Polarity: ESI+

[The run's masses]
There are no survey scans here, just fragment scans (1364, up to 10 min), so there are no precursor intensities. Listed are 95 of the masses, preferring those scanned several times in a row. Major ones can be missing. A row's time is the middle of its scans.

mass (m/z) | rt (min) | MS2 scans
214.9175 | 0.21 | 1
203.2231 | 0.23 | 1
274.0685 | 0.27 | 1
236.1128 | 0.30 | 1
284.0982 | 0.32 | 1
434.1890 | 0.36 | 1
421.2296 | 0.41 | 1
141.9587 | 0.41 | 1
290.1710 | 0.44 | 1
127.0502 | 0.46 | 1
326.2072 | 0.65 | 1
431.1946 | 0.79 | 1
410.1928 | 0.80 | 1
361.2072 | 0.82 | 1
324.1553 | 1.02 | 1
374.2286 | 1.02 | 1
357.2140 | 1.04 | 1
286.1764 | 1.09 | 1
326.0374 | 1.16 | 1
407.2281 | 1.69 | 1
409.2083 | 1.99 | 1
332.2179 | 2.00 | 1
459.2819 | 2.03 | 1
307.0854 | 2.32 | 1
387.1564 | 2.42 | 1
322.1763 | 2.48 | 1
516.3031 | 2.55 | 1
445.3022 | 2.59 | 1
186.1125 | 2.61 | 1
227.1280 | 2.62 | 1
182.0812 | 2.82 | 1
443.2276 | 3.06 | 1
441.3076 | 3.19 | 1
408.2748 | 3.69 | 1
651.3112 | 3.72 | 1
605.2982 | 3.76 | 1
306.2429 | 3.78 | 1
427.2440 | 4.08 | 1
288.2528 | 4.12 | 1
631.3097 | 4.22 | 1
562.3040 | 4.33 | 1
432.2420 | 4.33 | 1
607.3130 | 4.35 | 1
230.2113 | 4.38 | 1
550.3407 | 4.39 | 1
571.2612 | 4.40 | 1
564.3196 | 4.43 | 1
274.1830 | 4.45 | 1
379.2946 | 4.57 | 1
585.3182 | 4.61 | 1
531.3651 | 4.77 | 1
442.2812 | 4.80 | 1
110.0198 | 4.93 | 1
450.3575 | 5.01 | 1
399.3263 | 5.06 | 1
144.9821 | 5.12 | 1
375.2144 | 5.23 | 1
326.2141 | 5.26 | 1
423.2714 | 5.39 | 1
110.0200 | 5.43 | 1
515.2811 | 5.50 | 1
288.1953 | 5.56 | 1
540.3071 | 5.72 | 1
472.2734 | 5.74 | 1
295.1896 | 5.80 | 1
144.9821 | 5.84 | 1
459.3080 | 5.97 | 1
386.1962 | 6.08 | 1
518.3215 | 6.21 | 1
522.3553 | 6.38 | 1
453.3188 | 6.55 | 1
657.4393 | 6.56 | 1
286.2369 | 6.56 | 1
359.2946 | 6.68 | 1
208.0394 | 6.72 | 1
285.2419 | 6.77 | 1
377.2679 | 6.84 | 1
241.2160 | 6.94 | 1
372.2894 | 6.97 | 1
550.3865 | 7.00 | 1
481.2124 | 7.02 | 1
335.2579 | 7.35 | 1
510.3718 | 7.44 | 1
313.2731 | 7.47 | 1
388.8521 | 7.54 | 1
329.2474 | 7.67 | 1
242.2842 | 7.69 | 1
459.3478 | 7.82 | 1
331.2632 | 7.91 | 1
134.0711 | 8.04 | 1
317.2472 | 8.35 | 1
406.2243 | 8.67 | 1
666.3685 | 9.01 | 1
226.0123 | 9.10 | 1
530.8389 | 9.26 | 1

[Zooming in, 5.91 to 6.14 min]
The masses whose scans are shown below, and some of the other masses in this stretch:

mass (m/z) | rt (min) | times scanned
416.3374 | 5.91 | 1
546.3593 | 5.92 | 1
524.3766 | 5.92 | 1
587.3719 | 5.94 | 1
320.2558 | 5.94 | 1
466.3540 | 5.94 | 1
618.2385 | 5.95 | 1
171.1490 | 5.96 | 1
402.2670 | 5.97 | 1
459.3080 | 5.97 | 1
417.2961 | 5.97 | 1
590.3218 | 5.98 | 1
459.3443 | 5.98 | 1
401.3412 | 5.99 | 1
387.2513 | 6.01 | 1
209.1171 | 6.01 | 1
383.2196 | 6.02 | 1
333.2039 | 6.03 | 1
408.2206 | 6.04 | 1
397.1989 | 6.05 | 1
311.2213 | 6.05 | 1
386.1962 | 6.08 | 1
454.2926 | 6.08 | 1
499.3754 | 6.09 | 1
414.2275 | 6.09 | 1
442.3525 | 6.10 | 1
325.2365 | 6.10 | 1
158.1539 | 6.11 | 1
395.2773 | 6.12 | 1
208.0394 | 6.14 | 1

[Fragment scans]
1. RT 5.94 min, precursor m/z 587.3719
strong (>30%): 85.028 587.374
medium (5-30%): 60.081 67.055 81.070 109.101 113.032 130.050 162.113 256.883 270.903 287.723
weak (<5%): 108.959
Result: Fragments with one fitting formula: 162.113 C7H16NO3+, 130.050 C5H8NO3+, 109.101 C8H13+, 85.028 C4H5O2+, 81.070 C6H9+, 67.055 C5H7+, 60.081 C3H10N+. Possible markers: 85.028 (the acylcarnitine marker).

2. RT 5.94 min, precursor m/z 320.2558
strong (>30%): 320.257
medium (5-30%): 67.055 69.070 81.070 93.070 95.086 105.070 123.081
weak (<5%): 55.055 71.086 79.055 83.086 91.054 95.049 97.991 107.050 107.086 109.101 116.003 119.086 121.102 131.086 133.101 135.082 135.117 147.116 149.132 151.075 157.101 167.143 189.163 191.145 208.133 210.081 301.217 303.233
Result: Composition C18H35NNaO2+; not identified further. This ion alone may not settle the call. (p = 0.96).
Annotated peaks:
  m/z 320.257 C18H35NNaO2+ precursor
  m/z 167.143 C11H19O+
  m/z 149.132 C11H17+
  m/z 147.116 C11H15+
  m/z 135.117 C10H15+
  m/z 133.101 C10H13+
  m/z 131.086 C10H11+
  m/z 123.081 C8H11O+
  m/z 121.102 C9H13+
  m/z 119.086 C9H11+
  m/z 109.101 C8H13+
  m/z 107.086 C8H11+
  m/z 107.050 C7H7O+
  m/z 105.070 C8H9+
  m/z 95.086 C7H11+
  m/z 95.049 C6H7O+
  m/z 93.070 C7H9+
  m/z 91.054 C7H7+
  m/z 83.086 C6H11+
  m/z 81.070 C6H9+
  m/z 79.055 C6H7+
  m/z 71.086 C5H11+
  m/z 69.070 C5H9+
  m/z 67.055 C5H7+
  m/z 55.055 C4H7+

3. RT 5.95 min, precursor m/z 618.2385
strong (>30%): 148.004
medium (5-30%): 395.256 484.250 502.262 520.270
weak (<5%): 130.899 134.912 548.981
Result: Tentatively 3-Sulfocholyltaurine, CC(CCC(=O)NCCS(=O)(=O)O)C1CCC2C3C(O)CC4CC(OS(=O)(=O)O)CCC4(C)C3CC(O)C12C or a related isomer (C26H45NO10S2, [M+Na]+). (p = 0.51). Likely class: Steroids and steroid derivatives.
Annotated peaks:
  m/z 520.270 C26H43NNaO6S+
  m/z 484.250 C22H39NNaO9+
Possible structures for C26H45NO10S2 [M+Na]+ (probability):
  3-Sulfocholyltaurine, CC(CCC(=O)NCCS(=O)(=O)O)C1CCC2C3C(O)CC4CC(OS(=O)(=O)O)CCC4(C)C3CC(O)C12C 0.14
  CC(CCC(=O)NCCS(=O)(=O)O)C1CCC2C3C(OS(=O)(=O)O)CC4CC(O)CCC4(C)C3CC(O)C12C 0.09
  CC(CCC(=O)NCCS(=O)(=O)O)C1CCC2C3C(OS(=O)(=O)O)C(O)C4CC(O)CCC4(C)C3CCC12C 0.07
  other 0.70

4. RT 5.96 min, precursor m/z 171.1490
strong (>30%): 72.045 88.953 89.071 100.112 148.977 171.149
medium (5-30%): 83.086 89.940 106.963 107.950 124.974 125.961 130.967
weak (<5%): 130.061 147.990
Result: C9H19N2O+; most likely C9H18N2O as [M+H]+. No structure assigned. Some main peaks are unassigned, so the spectrum may be mixed.

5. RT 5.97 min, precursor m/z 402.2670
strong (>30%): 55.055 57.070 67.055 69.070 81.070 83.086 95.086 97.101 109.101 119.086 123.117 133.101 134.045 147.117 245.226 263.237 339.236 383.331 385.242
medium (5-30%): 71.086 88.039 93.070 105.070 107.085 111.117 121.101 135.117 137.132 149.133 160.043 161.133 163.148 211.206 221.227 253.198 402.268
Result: C21H40NO4S+; most likely C21H39NO4S as [M+H]+. No structure assigned. (p = 0.94).
Annotated peaks:
  m/z 402.268 C21H40NO4S+ precursor
  m/z 385.242 C21H37O4S+
  m/z 339.236 C20H35O2S+
  m/z 263.237 C18H31O+
  m/z 253.198 C16H29S+
  m/z 245.226 C18H29+
  m/z 221.227 C16H29+
  m/z 211.206 C14H27O+
  m/z 163.148 C12H19+
  m/z 161.133 C12H17+
  m/z 160.043 C6H10NO2S+
  m/z 149.133 C11H17+
  m/z 147.117 C11H15+
  m/z 137.132 C10H17+
  m/z 135.117 C10H15+
  m/z 134.045 C4H8NO4+
  m/z 133.101 C10H13+
  m/z 123.117 C9H15+
  m/z 121.101 C9H13+
  m/z 119.086 C9H11+
  m/z 111.117 C8H15+
  m/z 109.101 C8H13+
  m/z 107.085 C8H11+
  m/z 105.070 C8H9+
  m/z 97.101 C7H13+
  m/z 95.086 C7H11+
  m/z 93.070 C7H9+
  m/z 88.039 C3H6NO2+
  m/z 83.086 C6H11+
  m/z 81.070 C6H9+
  m/z 71.086 C5H11+
  m/z 69.070 C5H9+
  m/z 67.055 C5H7+
  m/z 57.070 C4H9+
  m/z 55.055 C4H7+
Possible structures for C21H39NO4S [M+H]+ (probability):
  4-(2-amino-2-carboxyethyl)sulfanyloctadec-5-enoic acid, CCCCCCCCCCCCC=CC(CCC(=O)O)SCC(N)C(=O)O 0.34
  CCCCCCCCC=CCCCCCC(CC(=O)O)SCC(N)C(=O)O (in silico) 0.04
  other 0.62

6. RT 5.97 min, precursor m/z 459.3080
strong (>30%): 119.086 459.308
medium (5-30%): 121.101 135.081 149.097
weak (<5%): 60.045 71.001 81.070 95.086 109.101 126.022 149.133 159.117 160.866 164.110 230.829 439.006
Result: Likely CCOC(=O)CCC(C)C1CCC2C3C(O)CC4CC(O)CCC4(C)C3CC(O)C12C or a close isomer (C26H44O5, [M+Na]+). (p = 0.77). Likely class: Steroids and steroid derivatives. This ion alone may not settle the call.
Annotated peaks:
  m/z 459.308 C26H44NaO5+ precursor
  m/z 159.117 C12H15+
  m/z 149.133 C11H17+
  m/z 149.097 C10H13O+
  m/z 135.081 C9H11O+
  m/z 121.101 C9H13+
  m/z 119.086 C9H11+
  m/z 109.101 C8H13+
  m/z 95.086 C7H11+
  m/z 81.070 C6H9+

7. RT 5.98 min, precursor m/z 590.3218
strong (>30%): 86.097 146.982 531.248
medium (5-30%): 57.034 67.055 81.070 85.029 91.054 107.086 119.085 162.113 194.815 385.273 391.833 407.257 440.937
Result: A weak lead: LPC 22:6, C30H50NO7P, [M+Na]+. (p = 0.58).
Annotated peaks:
  m/z 531.248 C27H41NaO7P+
  m/z 162.113 C7H16NO3+
  m/z 146.982 C2H5NaO4P+
  m/z 119.085 C9H11+
  m/z 107.086 C8H11+
  m/z 91.054 C7H7+
  m/z 86.097 C5H12N+
  m/z 85.029 C4H5O2+
  m/z 81.070 C6H9+
  m/z 67.055 C5H7+
  m/z 57.034 C3H5O+

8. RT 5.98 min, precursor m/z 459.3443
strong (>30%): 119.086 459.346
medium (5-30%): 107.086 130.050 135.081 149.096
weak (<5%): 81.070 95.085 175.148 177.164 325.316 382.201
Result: C29H47O4+; most likely C29H46O4 as [M+H]+. No structure assigned. This scan alone may not settle the call. (p = 0.74).
Annotated peaks:
  m/z 459.346 C29H47O4+ precursor
  m/z 177.164 C13H21+
  m/z 175.148 C13H19+
  m/z 149.096 C10H13O+
  m/z 135.081 C9H11O+
  m/z 119.086 C9H11+
  m/z 107.086 C8H11+
  m/z 95.085 C7H11+
  m/z 81.070 C6H9+

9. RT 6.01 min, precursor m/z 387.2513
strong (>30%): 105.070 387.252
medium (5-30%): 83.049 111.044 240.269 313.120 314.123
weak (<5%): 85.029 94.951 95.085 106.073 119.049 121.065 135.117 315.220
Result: Ion formula probably C22H36NaO4+. This scan alone may not settle the call. (p = 0.64).
Annotated peaks:
  m/z 387.252 C22H36NaO4+ precursor
  m/z 135.117 C10H15+
  m/z 121.065 C8H9O+
  m/z 119.049 C8H7O+
  m/z 111.044 C6H7O2+
  m/z 105.070 C8H9+
  m/z 95.085 C7H11+
  m/z 85.029 C4H5O2+
  m/z 83.049 C5H7O+
Possible structures for C22H36O4 [M+Na]+ (probability):
  CC=C(C)CC(C)C(O)C(C)C(=O)C(C)C=C(C)C=CCC(C)C(=O)O 0.11
  other 0.89

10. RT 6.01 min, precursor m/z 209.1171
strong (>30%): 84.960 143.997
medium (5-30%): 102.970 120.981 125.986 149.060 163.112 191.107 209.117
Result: Ion formula probably C12H17O3+. The call may need more than this one scan. Some main peaks are unassigned, so the spectrum may be mixed.

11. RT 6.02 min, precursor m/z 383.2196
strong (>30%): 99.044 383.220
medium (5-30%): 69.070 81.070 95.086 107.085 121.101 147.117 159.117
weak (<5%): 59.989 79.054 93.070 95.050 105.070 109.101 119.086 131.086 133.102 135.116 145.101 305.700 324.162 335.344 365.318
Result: Fragments with one fitting formula: 159.117 C12H15+, 147.117 C11H15+, 145.101 C11H13+, 135.116 C10H15+, 133.102 C10H13+, 131.086 C10H11+, 121.101 C9H13+, 119.086 C9H11+, 109.101 C8H13+, 107.085 C8H11+, 105.070 C8H9+, 99.044 C5H7O2+, 95.086 C7H11+, 95.050 C6H7O+, 93.070 C7H9+, 81.070 C6H9+, 79.054 C6H7+, 69.070 C5H9+. Formula candidates: C17H36O7P+, score 0.37.

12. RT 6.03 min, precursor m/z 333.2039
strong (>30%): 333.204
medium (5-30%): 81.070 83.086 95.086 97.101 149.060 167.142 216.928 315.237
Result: Ion formula probably C18H30NaO4+. This scan alone may not settle the call. (p = 0.67).
Annotated peaks:
  m/z 333.204 C18H30NaO4+ precursor
  m/z 149.060 C9H9O2+
  m/z 97.101 C7H13+
  m/z 95.086 C7H11+
  m/z 83.086 C6H11+
  m/z 81.070 C6H9+
Possible structures for C18H30O4 [M+Na]+ (probability):
  4-hydroxy-6-(2-hydroxytridecyl)-pyran-2-one, CCCCCCCCCCCC(O)Cc1cc(O)cc(=O)o1 0.07
  Hygrophorone C12, CCCCCCCCCCCCC(=O)C1(O)C(=O)C=CC1O 0.03
  other 0.90

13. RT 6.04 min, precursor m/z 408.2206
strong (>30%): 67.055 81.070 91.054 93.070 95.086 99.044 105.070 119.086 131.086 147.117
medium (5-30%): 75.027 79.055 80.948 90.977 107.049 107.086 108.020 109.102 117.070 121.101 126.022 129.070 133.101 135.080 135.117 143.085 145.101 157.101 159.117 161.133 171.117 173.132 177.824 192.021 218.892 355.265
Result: Formula candidates: C22H34NO4S+, score 0.63. Top candidate: [M+H]+ of C22H33NO4S. If C22H34NO4S+: fragments: 173.132 C13H17+, 171.117 C13H15+, 161.133 C12H17+, 159.117 C12H15+, 157.101 C12H13+, 147.117 C11H15+, 145.101 C11H13+, 143.085 C11H11+, 135.117 C10H15+, 135.080 C9H11O+, 133.101 C10H13+, 131.086 C10H11+, 129.070 C10H9+, 126.022 C2H8NO3S+, 121.101 C9H13+, 119.086 C9H11+, 117.070 C9H9+, 109.102 C8H13+, 107.086 C8H11+, 107.049 C7H7O+, 105.070 C8H9+, 99.044 C5H7O2+, 95.086 C7H11+, 93.070 C7H9+, 91.054 C7H7+, 81.070 C6H9+, 79.055 C6H7+, 75.027 C3H7S+, 67.055 C5H7+.

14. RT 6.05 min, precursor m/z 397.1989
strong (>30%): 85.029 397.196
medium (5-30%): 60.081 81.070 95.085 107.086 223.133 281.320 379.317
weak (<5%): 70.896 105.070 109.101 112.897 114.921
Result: Fragments with one fitting formula: 109.101 C8H13+, 107.086 C8H11+, 105.070 C8H9+, 95.085 C7H11+, 85.029 C4H5O2+, 81.070 C6H9+, 60.081 C3H10N+. Possible markers: 85.029 (the acylcarnitine marker).

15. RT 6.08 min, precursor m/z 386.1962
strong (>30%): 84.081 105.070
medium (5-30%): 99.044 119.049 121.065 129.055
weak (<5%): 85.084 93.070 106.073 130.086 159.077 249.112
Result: Ion formula probably C22H28NO5+. (p = 0.78).
Annotated peaks:
  m/z 249.112 C14H17O4+
  m/z 129.055 C6H9O3+
  m/z 121.065 C8H9O+
  m/z 119.049 C8H7O+
  m/z 105.070 C8H9+
  m/z 99.044 C5H7O2+
  m/z 93.070 C7H9+

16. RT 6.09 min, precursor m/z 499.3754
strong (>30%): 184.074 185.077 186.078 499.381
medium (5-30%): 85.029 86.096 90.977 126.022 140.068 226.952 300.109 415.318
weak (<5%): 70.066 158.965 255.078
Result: Fragments with one fitting formula: 86.096 C5H12N+, 85.029 C4H5O2+.

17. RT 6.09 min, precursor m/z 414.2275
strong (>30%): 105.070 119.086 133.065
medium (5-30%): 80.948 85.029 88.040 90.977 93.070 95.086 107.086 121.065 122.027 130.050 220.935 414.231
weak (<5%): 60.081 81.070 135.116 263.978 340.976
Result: Ion formula probably C24H32NO5+. This scan alone may not settle the call. (p = 0.69).
Annotated peaks:
  m/z 414.231 C24H32NO5+ precursor
  m/z 135.116 C10H15+
  m/z 133.065 C9H9O+
  m/z 130.050 C5H8NO3+
  m/z 121.065 C8H9O+
  m/z 119.086 C9H11+
  m/z 107.086 C8H11+
  m/z 105.070 C8H9+
  m/z 95.086 C7H11+
  m/z 93.070 C7H9+
  m/z 88.040 C3H6NO2+
  m/z 85.029 C4H5O2+
  m/z 81.070 C6H9+
  m/z 60.081 C3H10N+

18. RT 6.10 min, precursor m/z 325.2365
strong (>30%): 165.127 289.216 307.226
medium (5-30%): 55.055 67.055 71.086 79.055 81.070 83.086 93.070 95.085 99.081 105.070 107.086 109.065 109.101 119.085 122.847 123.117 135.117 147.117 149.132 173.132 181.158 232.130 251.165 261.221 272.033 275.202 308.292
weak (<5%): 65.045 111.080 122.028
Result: C19H33O4+; most likely C19H32O4 as [M+H]+. No structure assigned. (p = 0.91).
Annotated peaks:
  m/z 307.226 C19H31O3+
  m/z 289.216 C19H29O2+
  m/z 275.202 C18H27O2+
  m/z 261.221 C18H29O+
  m/z 251.165 C15H23O3+
  m/z 181.158 C12H21O+
  m/z 173.132 C13H17+
  m/z 165.127 C11H17O+
  m/z 149.132 C11H17+
  m/z 147.117 C11H15+
  m/z 135.117 C10H15+
  m/z 123.117 C9H15+
  m/z 119.085 C9H11+
  m/z 111.080 C7H11O+
  m/z 109.101 C8H13+
  m/z 109.065 C7H9O+
  m/z 107.086 C8H11+
  m/z 105.070 C8H9+
  m/z 99.081 C6H11O+
  m/z 95.085 C7H11+
  m/z 93.070 C7H9+
  m/z 83.086 C6H11+
  m/z 81.070 C6H9+
  m/z 79.055 C6H7+
  m/z 71.086 C5H11+
  m/z 67.055 C5H7+
  m/z 55.055 C4H7+

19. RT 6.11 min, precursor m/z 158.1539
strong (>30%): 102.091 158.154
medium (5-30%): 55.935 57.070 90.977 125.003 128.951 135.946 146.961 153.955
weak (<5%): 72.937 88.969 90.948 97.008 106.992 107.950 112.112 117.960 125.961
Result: C9H20NO+; most likely C9H19NO as [M+H]+. No structure assigned.

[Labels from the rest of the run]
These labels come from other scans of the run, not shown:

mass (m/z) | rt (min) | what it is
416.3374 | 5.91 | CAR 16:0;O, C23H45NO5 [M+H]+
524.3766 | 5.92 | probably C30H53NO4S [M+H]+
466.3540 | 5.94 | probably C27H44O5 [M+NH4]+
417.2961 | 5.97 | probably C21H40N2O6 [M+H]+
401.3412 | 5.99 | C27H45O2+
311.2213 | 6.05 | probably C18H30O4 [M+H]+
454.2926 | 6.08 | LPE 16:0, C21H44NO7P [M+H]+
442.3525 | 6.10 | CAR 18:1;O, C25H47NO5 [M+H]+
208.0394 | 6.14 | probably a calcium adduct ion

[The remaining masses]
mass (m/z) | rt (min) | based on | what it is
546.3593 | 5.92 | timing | probably [M+Na]+ of the molecule that gives 524.3766 (C30H53NO4S)
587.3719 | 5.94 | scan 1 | not assigned
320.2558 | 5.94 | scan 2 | probably C18H35NNaO2+
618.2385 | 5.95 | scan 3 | tentatively 3-Sulfocholyltaurine or an isomer, C26H45NO10S2 [M+Na]+
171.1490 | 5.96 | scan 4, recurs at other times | probably C9H18N2O [M+H]+ (the spectrum may be mixed) (perhaps background, or a peak's tail)
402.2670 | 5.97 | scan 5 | probably C21H39NO4S [M+H]+
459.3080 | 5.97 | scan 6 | likely CCOC(=O)CCC(C)C1CCC2C3C(O)CC4CC(O)CCC4(C)C3CC(O)C12C or an isomer, C26H44O5 [M+Na]+
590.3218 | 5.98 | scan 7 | tentatively LPC 22:6, C30H50NO7P [M+Na]+
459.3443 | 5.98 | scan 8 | probably C29H46O4 [M+H]+
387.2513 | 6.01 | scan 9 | tentatively C22H36NaO4+
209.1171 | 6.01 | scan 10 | tentatively C12H17O3+ (the spectrum may be mixed)
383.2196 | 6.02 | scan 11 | not assigned
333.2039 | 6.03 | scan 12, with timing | probably [M+Na]+ of the molecule that gives 311.2213 (C18H30O4)
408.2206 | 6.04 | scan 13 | not assigned
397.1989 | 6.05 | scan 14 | not assigned
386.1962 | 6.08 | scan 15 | tentatively C22H28NO5+
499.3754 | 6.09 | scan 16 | not assigned
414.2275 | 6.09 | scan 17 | tentatively C24H32NO5+
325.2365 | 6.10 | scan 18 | probably C19H32O4 [M+H]+
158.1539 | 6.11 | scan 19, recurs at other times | probably C9H19NO [M+H]+ (perhaps background, or a peak's tail)
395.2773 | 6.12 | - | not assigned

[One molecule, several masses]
- At 5.92 min, 2 masses probably come from one molecule, C30H53NO4S: 524.3766 [M+H]+ and 546.3593 [M+Na]+.
- At 6.05 min, 2 masses probably come from one molecule, C18H30O4: 311.2213 [M+H]+ and 333.2039 [M+Na]+.